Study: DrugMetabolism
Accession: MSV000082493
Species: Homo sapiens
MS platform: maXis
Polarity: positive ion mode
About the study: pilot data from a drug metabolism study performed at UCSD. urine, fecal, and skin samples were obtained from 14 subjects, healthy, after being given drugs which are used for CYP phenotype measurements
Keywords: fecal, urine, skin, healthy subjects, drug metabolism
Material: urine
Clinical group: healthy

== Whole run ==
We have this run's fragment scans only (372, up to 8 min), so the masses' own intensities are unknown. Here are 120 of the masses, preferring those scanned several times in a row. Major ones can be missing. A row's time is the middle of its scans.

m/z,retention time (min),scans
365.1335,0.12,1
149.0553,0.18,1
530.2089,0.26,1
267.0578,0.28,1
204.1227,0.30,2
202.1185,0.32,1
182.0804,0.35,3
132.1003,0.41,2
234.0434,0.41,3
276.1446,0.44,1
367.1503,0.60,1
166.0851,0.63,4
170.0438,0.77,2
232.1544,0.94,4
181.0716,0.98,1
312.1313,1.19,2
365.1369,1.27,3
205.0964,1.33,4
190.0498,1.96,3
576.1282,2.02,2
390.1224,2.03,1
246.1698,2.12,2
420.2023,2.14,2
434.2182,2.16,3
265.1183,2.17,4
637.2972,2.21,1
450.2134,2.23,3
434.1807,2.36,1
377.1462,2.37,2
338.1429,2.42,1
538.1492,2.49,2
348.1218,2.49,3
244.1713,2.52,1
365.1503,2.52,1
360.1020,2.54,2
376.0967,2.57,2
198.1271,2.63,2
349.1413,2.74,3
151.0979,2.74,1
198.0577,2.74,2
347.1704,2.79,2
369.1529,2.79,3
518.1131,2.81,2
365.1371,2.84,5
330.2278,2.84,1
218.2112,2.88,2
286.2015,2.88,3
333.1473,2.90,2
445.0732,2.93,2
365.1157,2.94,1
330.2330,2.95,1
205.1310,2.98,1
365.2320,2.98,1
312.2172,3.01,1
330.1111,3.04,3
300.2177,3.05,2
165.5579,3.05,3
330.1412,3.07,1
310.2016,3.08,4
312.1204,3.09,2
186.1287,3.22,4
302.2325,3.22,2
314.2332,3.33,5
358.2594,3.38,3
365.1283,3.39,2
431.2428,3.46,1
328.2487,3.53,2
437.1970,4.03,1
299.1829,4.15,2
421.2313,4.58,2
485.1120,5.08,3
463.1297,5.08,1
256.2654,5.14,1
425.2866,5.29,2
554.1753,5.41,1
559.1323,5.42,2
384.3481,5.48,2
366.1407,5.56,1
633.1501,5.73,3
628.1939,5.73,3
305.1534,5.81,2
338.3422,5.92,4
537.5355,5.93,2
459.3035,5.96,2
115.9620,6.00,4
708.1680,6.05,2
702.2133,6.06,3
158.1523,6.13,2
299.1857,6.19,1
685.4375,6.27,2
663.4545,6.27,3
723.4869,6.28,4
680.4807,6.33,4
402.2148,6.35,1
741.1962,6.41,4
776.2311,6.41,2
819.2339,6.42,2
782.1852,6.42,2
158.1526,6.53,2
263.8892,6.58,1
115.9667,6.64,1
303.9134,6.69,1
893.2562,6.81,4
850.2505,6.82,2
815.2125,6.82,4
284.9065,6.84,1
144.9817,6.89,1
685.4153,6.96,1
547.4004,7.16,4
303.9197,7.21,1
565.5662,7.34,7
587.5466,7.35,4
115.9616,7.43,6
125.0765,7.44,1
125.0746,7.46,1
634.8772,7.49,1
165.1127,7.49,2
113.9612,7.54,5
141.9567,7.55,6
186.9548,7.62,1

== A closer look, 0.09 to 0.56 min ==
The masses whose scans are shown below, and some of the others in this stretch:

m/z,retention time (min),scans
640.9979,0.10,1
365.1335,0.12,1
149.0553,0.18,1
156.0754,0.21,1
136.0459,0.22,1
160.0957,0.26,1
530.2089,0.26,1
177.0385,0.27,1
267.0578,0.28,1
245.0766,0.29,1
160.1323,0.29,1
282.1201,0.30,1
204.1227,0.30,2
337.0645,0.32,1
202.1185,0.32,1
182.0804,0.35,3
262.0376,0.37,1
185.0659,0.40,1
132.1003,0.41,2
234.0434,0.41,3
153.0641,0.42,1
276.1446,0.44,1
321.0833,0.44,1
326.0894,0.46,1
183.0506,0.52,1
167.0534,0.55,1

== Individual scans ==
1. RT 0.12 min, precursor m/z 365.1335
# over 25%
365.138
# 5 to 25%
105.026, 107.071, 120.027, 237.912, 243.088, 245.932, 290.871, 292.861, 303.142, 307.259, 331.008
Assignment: Ion formula probably C20H22NaO5+. Another ion of the same compound would help confirm this.

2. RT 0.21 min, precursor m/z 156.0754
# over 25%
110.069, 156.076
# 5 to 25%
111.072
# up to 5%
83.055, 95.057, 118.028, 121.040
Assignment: Ion formula probably C6H10N3O2+. This scan alone may not settle the call.

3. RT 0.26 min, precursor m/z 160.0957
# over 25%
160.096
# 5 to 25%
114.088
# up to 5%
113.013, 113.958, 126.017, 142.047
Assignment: Ion formula probably C7H14NO3+.

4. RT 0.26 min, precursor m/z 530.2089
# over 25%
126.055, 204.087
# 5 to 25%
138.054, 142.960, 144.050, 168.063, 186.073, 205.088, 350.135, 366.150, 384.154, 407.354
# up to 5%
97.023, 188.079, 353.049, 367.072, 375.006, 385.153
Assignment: Ion C20H36NO15+, likely [M+H]+ of C20H35NO15; structure open. Estimated probability 0.97.
Peaks: 367.072 = C9H19O15+; 204.087 = C8H14NO5+; 168.063 = C8H10NO3+; 138.054 = C7H8NO2+; 126.055 = C6H8NO2+
Candidates for C20H35NO15 [M+H]+, with the chance of each: globo-H, CC(=O)NC1C(O)OC(CO)C(O)C1OC1OC(CO)C(O)C(O)C1OC1OC(C)C(O)C(O)C1O: 0.11; not listed: 0.89

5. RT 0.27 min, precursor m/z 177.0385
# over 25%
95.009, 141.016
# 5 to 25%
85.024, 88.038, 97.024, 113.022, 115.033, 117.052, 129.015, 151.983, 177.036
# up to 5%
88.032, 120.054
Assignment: C6H8O6, seen as [M+H]+. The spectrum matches Ascorbic acid, O=C1OC(C(O)CO)C(O)=C1O (MSI level 2). Regioisomers cannot be ruled out by MS2.
Peaks: 141.016 = C6H5O4+ loss of 2 H2O; 113.022 = C5H5O3+ loss of CH2O2 + H2O

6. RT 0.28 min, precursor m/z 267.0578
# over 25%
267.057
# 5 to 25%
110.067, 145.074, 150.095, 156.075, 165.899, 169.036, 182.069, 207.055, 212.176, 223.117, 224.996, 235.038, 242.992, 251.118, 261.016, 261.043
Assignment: The ion is C9H12N2NaO6+. Another ion of the same compound would help confirm this.

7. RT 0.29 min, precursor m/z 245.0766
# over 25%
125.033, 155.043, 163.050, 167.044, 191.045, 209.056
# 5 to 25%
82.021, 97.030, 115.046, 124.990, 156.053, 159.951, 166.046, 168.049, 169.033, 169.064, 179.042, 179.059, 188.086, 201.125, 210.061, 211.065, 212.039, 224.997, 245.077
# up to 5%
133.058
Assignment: Formula C9H12N2O6, ion [M+H]+. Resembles Pseudouridine (OCC1OC(c2cnc(O)nc2O)C(O)C1O) but not peak for peak; possibly an isomer.
Peaks: 245.077 = C9H13N2O6+ (precursor); 209.056 = C9H9N2O4+ loss of 2 H2O; 191.045 = C9H7N2O3+ loss of 3 H2O; 167.044 = C7H7N2O3+ loss of C2H6O3; 163.050 = C8H7N2O2+; 155.043 = C6H7N2O3+ loss of C3H6O3; 125.033 = C5H5N2O2+

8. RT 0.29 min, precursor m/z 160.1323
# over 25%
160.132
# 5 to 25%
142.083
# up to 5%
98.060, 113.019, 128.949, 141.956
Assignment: Ion formula probably C8H18NO2+. This scan alone may not settle the call.

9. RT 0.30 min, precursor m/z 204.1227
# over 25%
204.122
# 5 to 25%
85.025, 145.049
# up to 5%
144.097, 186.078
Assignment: The ion is C9H18NO4+. This scan alone may not settle the call.

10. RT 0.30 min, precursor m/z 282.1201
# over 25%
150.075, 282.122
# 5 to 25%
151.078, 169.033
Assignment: The ion is C11H16N5O4+. This scan alone may not settle the call. Estimated probability 0.94.
Peaks: 150.075 = C5H12NO4+

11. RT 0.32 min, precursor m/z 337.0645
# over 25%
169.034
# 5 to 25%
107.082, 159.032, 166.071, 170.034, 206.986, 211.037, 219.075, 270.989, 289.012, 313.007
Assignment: The ion is C10H9N8O6+. This scan alone may not settle the call. Estimated probability 0.94.
Peaks: 169.034 = C5H5N4O3+

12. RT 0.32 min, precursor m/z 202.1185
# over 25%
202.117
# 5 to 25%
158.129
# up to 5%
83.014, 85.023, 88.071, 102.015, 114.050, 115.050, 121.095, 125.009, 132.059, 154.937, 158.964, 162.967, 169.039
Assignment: Neutral losses: CO2 to 158.129. Fragments with one fitting formula: 121.095 C4H13N2O2+. No formula scored well. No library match.

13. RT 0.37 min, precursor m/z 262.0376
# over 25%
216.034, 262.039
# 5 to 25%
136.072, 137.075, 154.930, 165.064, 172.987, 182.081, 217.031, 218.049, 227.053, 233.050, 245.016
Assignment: The ion is C9H12NO6S+. This scan alone may not settle the call.

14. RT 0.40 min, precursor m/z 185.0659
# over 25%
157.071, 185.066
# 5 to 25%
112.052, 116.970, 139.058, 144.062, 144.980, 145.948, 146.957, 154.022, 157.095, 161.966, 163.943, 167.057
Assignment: Ion C6H9N4O3+, likely [M+H]+ of C6H8N4O3; structure open. This scan alone may not settle the call. Estimated probability 0.92.
Peaks: 185.066 = C6H9N4O3+ (precursor); 167.057 = C6H7N4O2+ loss of H2O; 157.071 = C5H9N4O2+ loss of CO
Candidates for C6H8N4O3 [M+H]+, with the chance of each: N-(6-amino-3-methyl-2,4-dioxo-1H-pyrimidin-5-yl)formamide, Cn1c(=O)[nH]c(N)c(NC=O)c1=O: 0.15; 2-hydroxy-1-methyl-2,3,7,9-tetrahydropurine-6,8-dione, CN1C(=O)c2[nH]c(=O)[nH]c2NC1O: 0.10; Cn1c(=O)[nH]c(NC=O)c(N)c1=O (in silico): 0.04; not listed: 0.71

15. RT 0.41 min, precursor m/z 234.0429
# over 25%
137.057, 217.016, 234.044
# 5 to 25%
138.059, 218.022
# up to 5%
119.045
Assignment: The ion is C8H12NO5S+. Estimated probability 0.96. Class: Organic sulfuric acids and derivatives. This scan alone may not settle the call.
Peaks: 234.044 = C8H12NO5S+ (precursor); 217.016 = C8H9O5S+ loss of NH3

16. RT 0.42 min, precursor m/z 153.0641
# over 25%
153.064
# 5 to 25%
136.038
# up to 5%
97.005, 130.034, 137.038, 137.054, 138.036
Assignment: Likely N1-Methyl-4-pyridone-3-carboxamide, Cn1ccc(=O)c(C(N)=O)c1 (C7H8N2O2, [M+H]+). This scan alone may not settle the call. Estimated probability 0.70.
Peaks: 153.064 = C7H9N2O2+ (precursor); 136.038 = C7H6NO2+ loss of NH3
Candidates for C7H8N2O2 [M+H]+, with the chance of each: N1-Methyl-4-pyridone-3-carboxamide, Cn1ccc(=O)c(C(N)=O)c1: 0.70; not listed: 0.30

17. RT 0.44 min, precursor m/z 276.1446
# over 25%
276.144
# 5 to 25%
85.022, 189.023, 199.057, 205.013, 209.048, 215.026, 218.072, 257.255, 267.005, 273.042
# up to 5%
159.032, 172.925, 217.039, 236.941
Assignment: Ion formula probably C12H22NO6+. This scan alone may not settle the call.

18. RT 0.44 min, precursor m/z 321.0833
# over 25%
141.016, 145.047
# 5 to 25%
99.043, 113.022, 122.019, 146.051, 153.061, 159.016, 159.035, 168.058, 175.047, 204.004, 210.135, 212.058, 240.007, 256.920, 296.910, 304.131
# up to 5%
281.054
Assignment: Ion formula probably C12H17O10+. This scan alone may not settle the call. Estimated probability 0.76.
Peaks: 145.047 = C6H9O4+; 141.016 = C6H5O4+; 113.022 = C5H5O3+; 99.043 = C5H7O2+

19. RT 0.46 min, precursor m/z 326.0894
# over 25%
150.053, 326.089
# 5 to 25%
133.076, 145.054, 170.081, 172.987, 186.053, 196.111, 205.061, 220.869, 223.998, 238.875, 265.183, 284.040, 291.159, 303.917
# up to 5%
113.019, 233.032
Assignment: Ion formula probably C14H16NO8+. This scan alone may not settle the call. Estimated probability 0.74.
Peaks: 326.089 = C14H16NO8+ (precursor); 284.040 = C11H10NO8+ loss of C3H6; 186.053 = C11H8NO2+; 170.081 = C8H12NO3+; 150.053 = C8H8NO2+

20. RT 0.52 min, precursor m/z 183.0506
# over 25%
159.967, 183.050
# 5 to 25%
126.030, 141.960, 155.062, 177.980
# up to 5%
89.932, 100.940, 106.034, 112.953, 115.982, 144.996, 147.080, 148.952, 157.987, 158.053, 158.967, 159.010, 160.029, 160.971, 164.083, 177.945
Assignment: Ion formula probably C6H7N4O3+. This scan alone may not settle the call.

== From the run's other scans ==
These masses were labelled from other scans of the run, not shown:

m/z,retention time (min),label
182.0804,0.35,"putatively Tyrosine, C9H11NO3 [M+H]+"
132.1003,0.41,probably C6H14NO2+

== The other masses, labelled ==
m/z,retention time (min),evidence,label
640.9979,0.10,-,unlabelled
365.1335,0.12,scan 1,tentatively C20H22NaO5+
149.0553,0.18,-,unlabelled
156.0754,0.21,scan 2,tentatively C6H10N3O2+
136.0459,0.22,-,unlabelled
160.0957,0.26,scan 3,tentatively C7H14NO3+
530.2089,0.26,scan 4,probably C20H35NO15 [M+H]+
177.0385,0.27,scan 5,"putatively Ascorbic acid, C6H8O6 [M+H]+"
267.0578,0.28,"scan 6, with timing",probably [M+Na]+ of the molecule that gives 245.0766 (tentatively Pseudouridine or an isomer)
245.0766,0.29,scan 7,"tentatively Pseudouridine or an isomer, C9H12N2O6 [M+H]+"
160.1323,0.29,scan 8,tentatively C8H18NO2+
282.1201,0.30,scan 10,probably C11H16N5O4+
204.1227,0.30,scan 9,probably C9H18NO4+
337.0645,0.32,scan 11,probably C10H9N8O6+
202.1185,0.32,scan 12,unlabelled
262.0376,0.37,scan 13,probably C9H12NO6S+
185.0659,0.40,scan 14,probably C6H8N4O3 [M+H]+
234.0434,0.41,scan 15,probably C8H12NO5S+
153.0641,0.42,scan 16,"likely N1-Methyl-4-pyridone-3-carboxamide, C7H8N2O2 [M+H]+"
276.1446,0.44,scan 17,tentatively C12H22NO6+
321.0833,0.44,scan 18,tentatively C12H17O10+
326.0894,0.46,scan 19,tentatively C14H16NO8+
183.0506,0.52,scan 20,tentatively C6H7N4O3+
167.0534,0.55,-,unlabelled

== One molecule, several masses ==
- At 0.29 min, 2 masses probably come from one molecule, tentatively Pseudouridine or an isomer (C9H12N2O6): 245.0766 [M+H]+ and 267.0578 [M+Na]+.